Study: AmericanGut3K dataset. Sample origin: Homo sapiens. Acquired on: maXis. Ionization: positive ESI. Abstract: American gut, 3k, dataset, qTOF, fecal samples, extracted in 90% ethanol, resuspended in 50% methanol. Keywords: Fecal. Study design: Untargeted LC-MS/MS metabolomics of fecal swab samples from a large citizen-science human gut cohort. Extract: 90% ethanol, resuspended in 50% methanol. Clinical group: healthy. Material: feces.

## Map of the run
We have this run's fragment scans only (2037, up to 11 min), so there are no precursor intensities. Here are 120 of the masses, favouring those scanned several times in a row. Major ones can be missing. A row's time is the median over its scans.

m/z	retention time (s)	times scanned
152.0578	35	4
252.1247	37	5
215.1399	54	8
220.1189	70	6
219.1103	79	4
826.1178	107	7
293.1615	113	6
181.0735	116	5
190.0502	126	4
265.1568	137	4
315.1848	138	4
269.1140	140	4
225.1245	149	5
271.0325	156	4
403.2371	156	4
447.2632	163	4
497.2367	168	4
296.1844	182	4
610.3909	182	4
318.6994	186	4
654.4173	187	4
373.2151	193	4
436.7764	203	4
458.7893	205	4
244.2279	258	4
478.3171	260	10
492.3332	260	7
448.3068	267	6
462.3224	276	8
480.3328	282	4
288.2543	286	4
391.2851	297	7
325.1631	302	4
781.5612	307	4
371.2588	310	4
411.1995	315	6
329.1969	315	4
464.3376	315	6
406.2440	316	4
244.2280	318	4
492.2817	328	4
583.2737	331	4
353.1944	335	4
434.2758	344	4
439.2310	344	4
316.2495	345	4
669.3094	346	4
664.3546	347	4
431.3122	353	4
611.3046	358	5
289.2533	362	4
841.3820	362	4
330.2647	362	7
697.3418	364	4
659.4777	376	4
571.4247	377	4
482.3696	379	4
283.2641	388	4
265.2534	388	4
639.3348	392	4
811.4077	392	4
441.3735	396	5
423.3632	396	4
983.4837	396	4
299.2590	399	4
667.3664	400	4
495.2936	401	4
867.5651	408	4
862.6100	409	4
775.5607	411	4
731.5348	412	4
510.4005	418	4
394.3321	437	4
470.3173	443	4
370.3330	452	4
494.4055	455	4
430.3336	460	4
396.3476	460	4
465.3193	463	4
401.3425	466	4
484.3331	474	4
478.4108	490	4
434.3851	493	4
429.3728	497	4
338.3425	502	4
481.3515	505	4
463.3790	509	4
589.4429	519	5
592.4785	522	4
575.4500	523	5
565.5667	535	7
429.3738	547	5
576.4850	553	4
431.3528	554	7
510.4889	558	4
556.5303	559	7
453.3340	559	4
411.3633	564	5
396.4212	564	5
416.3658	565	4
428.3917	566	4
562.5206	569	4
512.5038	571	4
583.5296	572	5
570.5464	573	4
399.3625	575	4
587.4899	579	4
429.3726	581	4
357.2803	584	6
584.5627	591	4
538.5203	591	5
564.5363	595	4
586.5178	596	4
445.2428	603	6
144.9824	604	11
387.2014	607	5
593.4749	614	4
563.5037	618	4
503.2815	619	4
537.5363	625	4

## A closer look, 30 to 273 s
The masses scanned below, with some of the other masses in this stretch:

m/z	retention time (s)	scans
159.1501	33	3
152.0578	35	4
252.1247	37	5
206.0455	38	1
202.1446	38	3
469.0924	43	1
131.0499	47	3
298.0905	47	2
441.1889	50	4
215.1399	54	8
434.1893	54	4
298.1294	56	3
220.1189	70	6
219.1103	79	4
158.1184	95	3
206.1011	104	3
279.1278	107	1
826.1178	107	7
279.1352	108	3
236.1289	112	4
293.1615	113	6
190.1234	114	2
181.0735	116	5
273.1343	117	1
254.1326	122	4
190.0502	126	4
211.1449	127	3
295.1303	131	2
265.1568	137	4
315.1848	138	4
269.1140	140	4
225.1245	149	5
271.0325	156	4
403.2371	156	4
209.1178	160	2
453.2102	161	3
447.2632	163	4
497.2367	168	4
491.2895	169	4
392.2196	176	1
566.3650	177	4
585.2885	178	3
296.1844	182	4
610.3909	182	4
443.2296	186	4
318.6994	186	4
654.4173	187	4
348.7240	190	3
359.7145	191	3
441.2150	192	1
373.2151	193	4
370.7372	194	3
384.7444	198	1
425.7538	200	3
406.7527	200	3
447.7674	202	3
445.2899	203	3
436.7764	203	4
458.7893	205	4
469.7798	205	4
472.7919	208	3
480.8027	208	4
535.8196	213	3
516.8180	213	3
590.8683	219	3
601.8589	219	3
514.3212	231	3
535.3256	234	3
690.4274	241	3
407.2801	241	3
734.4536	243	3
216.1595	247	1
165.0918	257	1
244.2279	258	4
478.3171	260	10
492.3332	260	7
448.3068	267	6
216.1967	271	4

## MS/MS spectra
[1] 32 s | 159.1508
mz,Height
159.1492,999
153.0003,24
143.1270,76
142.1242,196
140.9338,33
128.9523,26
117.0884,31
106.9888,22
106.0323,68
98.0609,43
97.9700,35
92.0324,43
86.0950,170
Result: Best ion formula, uncertain: C8H19N2O+.

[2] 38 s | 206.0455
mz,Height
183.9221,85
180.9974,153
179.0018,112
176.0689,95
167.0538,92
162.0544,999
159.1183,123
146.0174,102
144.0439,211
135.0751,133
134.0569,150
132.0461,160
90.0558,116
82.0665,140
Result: Ion formula C10H8NO4+; adduct and structure open. Estimated probability 0.95.
Fragment ions:
132.0461 C8H6NO+ (loss of C2H2O3)
144.0439 C9H6NO+ (loss of CH2O3)
162.0544 C9H8NO2+ (loss of CO2)

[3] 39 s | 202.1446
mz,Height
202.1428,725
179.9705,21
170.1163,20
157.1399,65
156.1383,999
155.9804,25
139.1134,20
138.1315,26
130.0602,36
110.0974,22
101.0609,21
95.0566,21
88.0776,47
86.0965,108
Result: Likely formula C10H19NO3 ([M+H]+, ion C10H20NO3+). Estimated probability 0.96. Likely class: Carboxylic acids and derivatives.
Fragment ions:
86.0965 C5H12N+
88.0776 C4H10NO+
156.1383 C9H18NO+ (loss of CH2O2)
202.1428 C10H20NO3+ precursor
Ranked candidates for C10H19NO3 [M+H]+:
CC(=O)C(C)NC(CC(C)C)C(=O)O (in silico), p=0.08
CCC(C)C(NC(C)C(C)=O)C(=O)O (in silico), p=0.07
not listed, p=0.85

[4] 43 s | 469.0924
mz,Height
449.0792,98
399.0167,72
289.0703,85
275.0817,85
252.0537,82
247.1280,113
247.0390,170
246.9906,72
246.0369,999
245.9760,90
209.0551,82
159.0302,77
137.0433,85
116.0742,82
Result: Tentative formulas, best first: C19H21N2O10S+ 0.27.

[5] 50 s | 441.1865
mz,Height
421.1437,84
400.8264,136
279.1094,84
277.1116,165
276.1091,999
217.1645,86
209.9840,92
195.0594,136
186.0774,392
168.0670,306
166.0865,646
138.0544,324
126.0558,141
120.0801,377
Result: Likely formula C20H28N2O9 ([M+H]+, ion C20H29N2O9+). This scan alone may not settle the call. Estimated probability 0.93.
Fragment ions:
120.0801 C8H10N+
126.0558 C6H8NO2+
138.0544 C7H8NO2+
166.0865 C9H12NO2+
168.0670 C8H10NO3+
186.0774 C8H12NO4+
276.1091 C11H18NO7+
279.1094 C11H19O8+

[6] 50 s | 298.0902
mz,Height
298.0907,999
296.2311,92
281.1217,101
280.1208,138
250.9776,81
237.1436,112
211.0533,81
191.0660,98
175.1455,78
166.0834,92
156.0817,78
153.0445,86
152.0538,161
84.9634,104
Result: Ion formula C11H17NNaO7+; adduct and structure open. Another ion of the same compound would help confirm this.

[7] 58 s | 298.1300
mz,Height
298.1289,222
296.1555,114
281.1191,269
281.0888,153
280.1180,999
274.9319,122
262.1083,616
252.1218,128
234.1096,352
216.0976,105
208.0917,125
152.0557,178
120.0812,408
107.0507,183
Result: Ion formula C14H20NO6+; adduct and structure open. Estimated probability 0.94.
Fragment ions:
107.0507 C7H7O+
120.0812 C8H10N+
152.0557 C4H10NO5+
252.1218 C13H18NO4+ (loss of CH2O2)
262.1083 C14H16NO4+ (loss of 2 H2O)
280.1180 C14H18NO5+ (loss of H2O)
298.1289 C14H20NO6+ precursor

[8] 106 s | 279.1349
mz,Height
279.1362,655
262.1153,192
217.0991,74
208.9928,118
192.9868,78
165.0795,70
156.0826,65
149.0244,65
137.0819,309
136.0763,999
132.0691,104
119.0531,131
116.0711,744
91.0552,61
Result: Tentative: tyrosyl-proline (C14H18N2O4, [M+H]+), NC(Cc1ccc(O)cc1)C(=O)N1CCCC1C(=O)O, or a close isomer. (Organic acids and derivatives > Carboxylic acids and derivatives).
Fragment ions:
91.0552 C7H7+
116.0711 C5H10NO2+
136.0763 C8H10NO+
149.0244 C8H5O3+
279.1362 C14H19N2O4+ precursor

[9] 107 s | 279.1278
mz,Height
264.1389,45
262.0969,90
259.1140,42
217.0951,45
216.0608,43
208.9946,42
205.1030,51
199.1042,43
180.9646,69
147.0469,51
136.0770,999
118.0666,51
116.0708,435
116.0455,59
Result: By mass alone: 118.0666 C8H8N+, 116.0708 C5H10NO2+.

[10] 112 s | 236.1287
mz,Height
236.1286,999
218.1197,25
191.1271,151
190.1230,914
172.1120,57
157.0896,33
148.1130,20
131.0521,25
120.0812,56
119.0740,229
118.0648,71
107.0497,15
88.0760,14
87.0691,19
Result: Likely formula C13H17NO3 ([M+H]+, ion C13H18NO3+). Estimated probability 0.97. Likely class: Carboxylic acids and derivatives.
Fragment ions:
118.0648 C8H8N+
120.0812 C8H10N+
172.1120 C12H14N+ (loss of CH2O2 + H2O)
190.1230 C12H16NO+ (loss of CH2O2)
236.1286 C13H18NO3+ precursor
Ranked candidates for C13H17NO3 [M+H]+:
CC(=O)C(C)NC(Cc1ccccc1)C(=O)O (in silico), p=0.19
not listed, p=0.81

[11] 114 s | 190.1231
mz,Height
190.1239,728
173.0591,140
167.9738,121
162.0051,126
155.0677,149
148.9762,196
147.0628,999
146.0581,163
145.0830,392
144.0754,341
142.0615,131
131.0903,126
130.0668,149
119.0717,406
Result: Ion formula C12H16NO+; adduct and structure open. May be an in-source fragment.

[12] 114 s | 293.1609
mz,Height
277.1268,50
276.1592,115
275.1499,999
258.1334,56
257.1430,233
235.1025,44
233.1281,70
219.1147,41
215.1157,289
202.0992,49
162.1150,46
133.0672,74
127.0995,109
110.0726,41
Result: Tentative formulas, best first: C14H21N4O3+ 0.86. Top candidate: [M+H]+ of C14H20N4O3. Under C14H21N4O3+: peaks explained: 275.1499 C14H19N4O2+, 257.1430 C14H17N4O+, 233.1281 C13H17N2O2+, 219.1147 C12H15N2O2+, 215.1157 C8H15N4O3+, 202.0992 C11H12N3O+, 110.0726 C5H8N3+. Losses from the precursor: H2O to 275.1499, C6H6 to 215.1157.

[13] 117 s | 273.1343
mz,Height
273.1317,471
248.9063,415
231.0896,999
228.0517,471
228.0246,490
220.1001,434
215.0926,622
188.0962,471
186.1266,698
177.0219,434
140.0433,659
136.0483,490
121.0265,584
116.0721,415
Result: Best ion formula, uncertain: C13H21O6+. Another ion of the same compound would help confirm this. Much of the strong signal is not assigned to this ion.

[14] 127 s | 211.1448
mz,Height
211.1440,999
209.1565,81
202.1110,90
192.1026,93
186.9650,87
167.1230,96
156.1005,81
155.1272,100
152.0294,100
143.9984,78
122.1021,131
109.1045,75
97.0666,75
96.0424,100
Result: Best ion formula, uncertain: C11H19N2O2+. Another ion of the same compound would help confirm this.

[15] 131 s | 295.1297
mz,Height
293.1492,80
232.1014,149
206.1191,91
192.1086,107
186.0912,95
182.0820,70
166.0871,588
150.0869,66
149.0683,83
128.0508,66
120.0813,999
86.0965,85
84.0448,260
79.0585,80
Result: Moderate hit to Glutamylphenylalanine, NC(CCC(=O)NC(Cc1ccccc1)C(=O)O)C(=O)O; C14H18N2O5 as [M+H]+. The formula is firmer than the structure. Belongs to Organic acids and derivatives / Carboxylic acids and derivatives.
Fragment ions:
84.0448 C4H6NO+
120.0813 C8H10N+
166.0871 C9H12NO2+
186.0912 C12H12NO+

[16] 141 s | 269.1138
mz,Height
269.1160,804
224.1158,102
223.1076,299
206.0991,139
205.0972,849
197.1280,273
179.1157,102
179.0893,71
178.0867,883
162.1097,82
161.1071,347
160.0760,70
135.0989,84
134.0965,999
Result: Likely formula C12H16N2O5 ([M+H]+, ion C12H17N2O5+). Estimated probability 0.97. Likely class: Carboxylic acids and derivatives.
Fragment ions:
134.0965 C9H12N+
160.0760 C10H10NO+
161.1071 C10H13N2+
178.0867 C10H12NO2+ (loss of C2H5NO3)
197.1280 C10H17N2O2+ (loss of C2O3)
205.0972 C11H13N2O2+ (loss of CH2O2 + H2O)
223.1076 C11H15N2O3+ (loss of CH2O2)
269.1160 C12H17N2O5+ precursor
Ranked candidates for C12H16N2O5 [M+H]+:
NC(CCCCn1c(C=O)ccc1C(=O)O)C(=O)O (in silico), p=0.18
not listed, p=0.82

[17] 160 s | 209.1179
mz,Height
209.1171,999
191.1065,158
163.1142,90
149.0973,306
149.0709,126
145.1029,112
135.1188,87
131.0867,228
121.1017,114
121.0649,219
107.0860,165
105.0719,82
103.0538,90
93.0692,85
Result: The ion is best explained as C12H17O3+.
Fragment ions:
93.0692 C7H9+
103.0538 C8H7+
107.0860 C8H11+
121.0649 C8H9O+ (loss of C4H8O2)
121.1017 C9H13+ (loss of C3H4O3)
131.0867 C10H11+ (loss of C2H6O3)
135.1188 C10H15+ (loss of C2H2O3)
145.1029 C11H13+ (loss of CH2O2 + H2O)
149.0973 C10H13O+ (loss of C2H4O2)
191.1065 C12H15O2+ (loss of H2O)
209.1171 C12H17O3+ precursor

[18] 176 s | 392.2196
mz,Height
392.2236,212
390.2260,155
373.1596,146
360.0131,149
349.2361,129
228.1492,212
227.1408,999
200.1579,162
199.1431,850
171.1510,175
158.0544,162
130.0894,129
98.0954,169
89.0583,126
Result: By mass alone: 98.0954 C6H12N+.

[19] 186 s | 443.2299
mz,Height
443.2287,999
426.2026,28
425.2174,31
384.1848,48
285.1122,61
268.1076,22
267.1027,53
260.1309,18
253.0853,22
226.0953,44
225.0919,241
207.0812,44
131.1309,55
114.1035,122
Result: Likely formula C23H30N4O5 ([M+H]+, ion C23H31N4O5+). Estimated probability 0.91.
Fragment ions:
114.1035 C5H12N3+
207.0812 C15H11O+
225.0919 C15H13O2+
260.1309 C15H18NO3+
267.1027 C17H15O3+
285.1122 C17H17O4+
384.1848 C22H26NO5+ (loss of CH5N3)
425.2174 C23H29N4O4+ (loss of H2O)
426.2026 C23H28N3O5+ (loss of NH3)
443.2287 C23H31N4O5+ precursor

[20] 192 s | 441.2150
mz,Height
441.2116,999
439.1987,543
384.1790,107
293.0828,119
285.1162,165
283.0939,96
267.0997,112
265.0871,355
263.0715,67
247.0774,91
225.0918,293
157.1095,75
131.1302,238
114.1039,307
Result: Likely formula C23H28N4O5 ([M+H]+, ion C23H29N4O5+). This scan alone may not settle the call. Estimated probability 0.71.
Fragment ions:
114.1039 C5H12N3+
131.1302 C5H15N4+
157.1095 C6H13N4O+
225.0918 C15H13O2+
247.0774 C17H11O2+
263.0715 C17H11O3+
265.0871 C17H13O3+
267.0997 C12H15N2O5+
293.0828 C18H13O4+
384.1790 C22H26NO5+ (loss of CH3N3)
441.2116 C23H29N4O5+ precursor

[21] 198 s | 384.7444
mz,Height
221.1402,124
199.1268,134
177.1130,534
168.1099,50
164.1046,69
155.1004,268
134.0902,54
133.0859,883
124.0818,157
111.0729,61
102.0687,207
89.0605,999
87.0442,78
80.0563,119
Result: By mass alone: 89.0605 C4H9O2+, 87.0442 C4H7O2+. Possible markers: 89.0605 (polyethylene glycol unit).

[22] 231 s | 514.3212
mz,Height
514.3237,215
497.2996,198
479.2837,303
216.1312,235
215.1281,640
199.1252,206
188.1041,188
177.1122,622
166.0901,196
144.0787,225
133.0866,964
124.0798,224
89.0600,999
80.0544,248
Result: Likely formula C23H44O11 ([M+NH4]+, ion C23H48NO11+). Estimated probability 0.90.
Fragment ions:
89.0600 C4H9O2+
133.0866 C6H13O3+
177.1122 C8H17O4+
215.1281 C11H19O4+
479.2837 C23H43O10+ (loss of H2O + NH3)
497.2996 C23H45O11+ (loss of NH3)
514.3237 C23H48NO11+ precursor
Ranked candidates for C23H44O11 [M+NH4]+:
O=C(O)CCCCCCCC(=O)OCCOCCOCCOCCOCCOCCOCCO (in silico), p=0.18
not listed, p=0.82

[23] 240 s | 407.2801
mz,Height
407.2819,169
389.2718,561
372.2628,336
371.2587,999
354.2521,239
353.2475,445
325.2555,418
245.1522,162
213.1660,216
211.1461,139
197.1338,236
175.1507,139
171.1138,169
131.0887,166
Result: Ion formula C24H39O5+; adduct and structure open. Estimated probability 1.00. Likely class: Steroids and steroid derivatives.
Fragment ions:
197.1338 C15H17+
213.1660 C16H21+
325.2555 C23H33O+
353.2475 C24H33O2+ (loss of 3 H2O)
371.2587 C24H35O3+ (loss of 2 H2O)
389.2718 C24H37O4+ (loss of H2O)
407.2819 C24H39O5+ precursor
Ranked candidates for C24H38O5 [M+H]+:
3-alpha-7-beta-12-keto, CC(CCC(=O)O)C1CCC2C3C(O)CC4CC(O)CCC4(C)C3CC(=O)C12C, p=0.06
3alpha,12beta-Dihydroxy-11-oxo-5beta-cholan-24-oic Acid, CC(CCC(=O)O)C1CCC2C3CCC4CC(O)CCC4(C)C3C(=O)C(O)C12C, p=0.04
3alpha,9alpha-Dihydroxy-11-oxo-5beta-cholan-24-oic Acid, CC(CCC(=O)O)C1CCC2C3CCC4CC(O)CCC4(C)C3(O)C(=O)CC12C, p=0.04
not listed, p=0.86

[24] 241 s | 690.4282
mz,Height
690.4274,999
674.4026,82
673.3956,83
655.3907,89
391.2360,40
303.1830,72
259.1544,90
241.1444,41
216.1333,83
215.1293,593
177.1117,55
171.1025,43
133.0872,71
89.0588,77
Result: Likely formula C31H60O15 ([M+NH4]+, ion C31H64NO15+). Estimated probability 0.91.
Fragment ions:
89.0588 C4H9O2+
133.0872 C6H13O3+
171.1025 C9H15O3+
177.1117 C8H17O4+
215.1293 C11H19O4+
241.1444 C13H21O4+
259.1544 C13H23O5+
303.1830 C15H27O6+
655.3907 C31H59O14+ (loss of H2O + NH3)
674.4026 C30H60NO15+ (loss of CH4)
690.4274 C31H64NO15+ precursor
Ranked candidates for C31H60O15 [M+NH4]+:
O=C(O)CCCCCCCC(=O)OCCOCCOCCOCCOCCOCCOCCOCCOCCOCCOCCO (in silico), p=0.19
not listed, p=0.81

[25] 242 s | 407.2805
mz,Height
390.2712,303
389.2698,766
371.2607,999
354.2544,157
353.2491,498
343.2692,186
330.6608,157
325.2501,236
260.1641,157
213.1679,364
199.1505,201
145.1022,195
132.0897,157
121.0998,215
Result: Ion formula C24H39O5+; adduct and structure open. Estimated probability 1.00. Likely class: Steroids and steroid derivatives.
Fragment ions:
145.1022 C11H13+
199.1505 C15H19+
353.2491 C24H33O2+ (loss of 3 H2O)
371.2607 C24H35O3+ (loss of 2 H2O)
389.2698 C24H37O4+ (loss of H2O)

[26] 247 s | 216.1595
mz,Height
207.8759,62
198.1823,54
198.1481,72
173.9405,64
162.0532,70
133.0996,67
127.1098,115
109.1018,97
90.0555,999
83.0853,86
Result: Likely formula C11H21NO3 ([M+H]+, ion C11H22NO3+). Estimated probability 0.97. Likely class: Carboxylic acids and derivatives.
Fragment ions:
83.0853 C6H11+
90.0555 C3H8NO2+
109.1018 C8H13+
198.1481 C11H20NO2+ (loss of H2O)
Ranked candidates for C11H21NO3 [M+H]+:
Ala-C8:0, CCCCCCCC(=O)NC(C)C(=O)O, p=0.11
not listed, p=0.89

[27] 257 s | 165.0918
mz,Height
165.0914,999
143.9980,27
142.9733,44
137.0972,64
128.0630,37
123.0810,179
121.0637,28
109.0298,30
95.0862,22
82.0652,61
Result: Likely formula C10H12O2 ([M+H]+, ion C10H13O2+). Estimated probability 0.93.
Fragment ions:
95.0862 C7H11+ (loss of C3H2O2)
109.0298 C6H5O2+ (loss of C4H8)
123.0810 C8H11O+ (loss of C2H2O)
137.0972 C9H13O+ (loss of CO)
165.0914 C10H13O2+ precursor
Ranked candidates for C10H12O2 [M+H]+:
3,3-dimethyl-4,5-dihydro-1-benzofuran-2-one, CC1(C)C(=O)OC2=C1CCC=C2, p=0.34
2-ethyl-4-oxoocta-2,5,7-trienal, C=CC=CC(=O)C=C(C=O)CC, p=0.10
tricyclo[5.2.1.02,6]decane-8,9-dione, O=C1C(=O)C2CC1C1CCCC21, p=0.06
not listed, p=0.50

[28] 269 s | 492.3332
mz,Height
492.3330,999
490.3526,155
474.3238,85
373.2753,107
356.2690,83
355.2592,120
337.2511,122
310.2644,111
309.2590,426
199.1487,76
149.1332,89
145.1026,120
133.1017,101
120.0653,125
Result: Likely formula C28H45NO6 ([M+H]+, ion C28H46NO6+). Estimated probability 0.90. Likely class: Steroids and steroid derivatives.
Fragment ions:
120.0653 C4H10NO3+
133.1017 C10H13+
145.1026 C11H13+
149.1332 C11H17+
199.1487 C15H19+
309.2590 C23H33+
373.2753 C24H37O3+
474.3238 C28H44NO5+ (loss of H2O)
492.3330 C28H46NO6+ precursor

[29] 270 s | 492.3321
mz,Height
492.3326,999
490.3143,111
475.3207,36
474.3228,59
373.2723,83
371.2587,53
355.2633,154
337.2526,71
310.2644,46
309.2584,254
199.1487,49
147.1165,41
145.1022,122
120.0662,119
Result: Likely formula C28H45NO6 ([M+H]+, ion C28H46NO6+). Estimated probability 0.93. Likely class: Steroids and steroid derivatives.
Fragment ions:
120.0662 C4H10NO3+
145.1022 C11H13+
147.1165 C11H15+
199.1487 C15H19+
309.2584 C23H33+
355.2633 C24H35O2+
371.2587 C24H35O3+
373.2723 C24H37O3+
474.3228 C28H44NO5+ (loss of H2O)
492.3326 C28H46NO6+ precursor

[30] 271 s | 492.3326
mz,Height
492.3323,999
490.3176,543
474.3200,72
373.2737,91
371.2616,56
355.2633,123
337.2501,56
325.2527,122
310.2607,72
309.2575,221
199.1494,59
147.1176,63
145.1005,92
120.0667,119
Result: Likely formula C28H45NO6 ([M+H]+, ion C28H46NO6+). Estimated probability 0.94. Likely class: Steroids and steroid derivatives.
Fragment ions:
120.0667 C4H10NO3+
145.1005 C11H13+
147.1176 C11H15+
199.1494 C15H19+
309.2575 C23H33+
325.2527 C23H33O+
355.2633 C24H35O2+
371.2616 C24H35O3+
373.2737 C24H37O3+
474.3200 C28H44NO5+ (loss of H2O)
492.3323 C28H46NO6+ precursor

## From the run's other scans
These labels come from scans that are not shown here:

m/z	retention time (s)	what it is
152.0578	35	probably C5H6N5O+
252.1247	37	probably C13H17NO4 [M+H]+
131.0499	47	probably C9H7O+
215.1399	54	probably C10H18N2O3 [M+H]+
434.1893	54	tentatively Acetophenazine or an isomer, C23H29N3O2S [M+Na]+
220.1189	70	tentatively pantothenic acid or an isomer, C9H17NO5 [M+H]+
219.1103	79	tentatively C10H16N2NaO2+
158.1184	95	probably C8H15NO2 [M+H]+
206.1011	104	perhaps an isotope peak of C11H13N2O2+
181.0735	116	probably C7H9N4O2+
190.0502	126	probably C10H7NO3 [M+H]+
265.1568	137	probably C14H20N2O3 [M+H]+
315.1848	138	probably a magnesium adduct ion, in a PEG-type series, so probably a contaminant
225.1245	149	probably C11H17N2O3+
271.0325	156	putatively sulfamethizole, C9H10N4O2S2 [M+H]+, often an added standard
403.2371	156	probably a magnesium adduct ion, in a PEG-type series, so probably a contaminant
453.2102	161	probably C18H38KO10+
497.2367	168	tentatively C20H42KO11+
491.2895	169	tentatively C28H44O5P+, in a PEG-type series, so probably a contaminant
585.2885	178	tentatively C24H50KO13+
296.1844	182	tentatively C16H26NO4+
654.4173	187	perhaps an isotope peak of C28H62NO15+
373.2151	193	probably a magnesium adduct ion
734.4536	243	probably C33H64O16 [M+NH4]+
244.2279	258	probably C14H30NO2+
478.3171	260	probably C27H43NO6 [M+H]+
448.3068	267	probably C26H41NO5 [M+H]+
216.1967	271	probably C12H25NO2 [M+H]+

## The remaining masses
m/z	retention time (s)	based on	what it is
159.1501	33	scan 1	tentatively C8H19N2O+
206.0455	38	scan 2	C10H8NO4+
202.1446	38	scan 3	probably C10H19NO3 [M+H]+
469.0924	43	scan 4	unassigned
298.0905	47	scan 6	probably C11H17NNaO7+
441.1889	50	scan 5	probably C20H28N2O9 [M+H]+
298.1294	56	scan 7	C14H20NO6+
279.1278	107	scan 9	unassigned
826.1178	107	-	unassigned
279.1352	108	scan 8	tentatively tyrosyl-proline or an isomer, C14H18N2O4 [M+H]+
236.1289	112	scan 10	probably C13H17NO3 [M+H]+
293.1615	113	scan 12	unassigned
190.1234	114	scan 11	probably C12H16NO+
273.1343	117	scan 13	tentatively C13H21O6+ (the spectrum may be mixed)
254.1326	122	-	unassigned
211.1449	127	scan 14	tentatively C11H19N2O2+
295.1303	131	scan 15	tentatively Glutamylphenylalanine or an isomer, C14H18N2O5 [M+H]+
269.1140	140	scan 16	probably C12H16N2O5 [M+H]+
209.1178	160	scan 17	C12H17O3+
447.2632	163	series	likely a PEG-type polymer or detergent, one of a series with steps of C2H4O
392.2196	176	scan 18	unassigned
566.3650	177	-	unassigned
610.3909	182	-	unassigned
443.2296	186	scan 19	probably C23H30N4O5 [M+H]+
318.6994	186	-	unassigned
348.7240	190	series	likely a PEG-type polymer or detergent, one of a series with steps of C2H4O
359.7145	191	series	likely a PEG-type polymer or detergent, one of a series with steps of C2H4O
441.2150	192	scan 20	probably C23H28N4O5 [M+H]+
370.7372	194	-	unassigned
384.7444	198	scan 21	unassigned
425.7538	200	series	likely a PEG-type polymer or detergent, one of a series with steps of C2H4O
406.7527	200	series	likely a PEG-type polymer or detergent, one of a series with steps of C2H4O
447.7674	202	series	likely a PEG-type polymer or detergent, one of a series with steps of C2H4O
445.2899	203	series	likely a PEG-type polymer or detergent, one of a series with steps of C2H4O
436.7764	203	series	likely a PEG-type polymer or detergent, one of a series with steps of C2H4O
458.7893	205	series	likely a PEG-type polymer or detergent, one of a series with steps of C2H4O
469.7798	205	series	likely a PEG-type polymer or detergent, one of a series with steps of C2H4O
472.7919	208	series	likely a PEG-type polymer or detergent, one of a series with steps of C2H4O
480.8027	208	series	likely a PEG-type polymer or detergent, one of a series with steps of C2H4O
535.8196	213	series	likely a PEG-type polymer or detergent, one of a series with steps of C2H4O
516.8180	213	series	likely a PEG-type polymer or detergent, one of a series with steps of C2H4O
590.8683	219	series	likely a PEG-type polymer or detergent, one of a series with steps of C2H4O
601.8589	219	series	likely a PEG-type polymer or detergent, one of a series with steps of C2H4O
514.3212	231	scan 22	probably C23H44O11 [M+NH4]+
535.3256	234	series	likely a PEG-type polymer or detergent, one of a series with steps of C2H4O
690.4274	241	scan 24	probably C31H60O15 [M+NH4]+
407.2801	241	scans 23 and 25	C24H39O5+
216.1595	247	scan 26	probably C11H21NO3 [M+H]+
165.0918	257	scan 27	probably C10H12O2 [M+H]+
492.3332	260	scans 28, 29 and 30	probably C28H45NO6 [M+H]+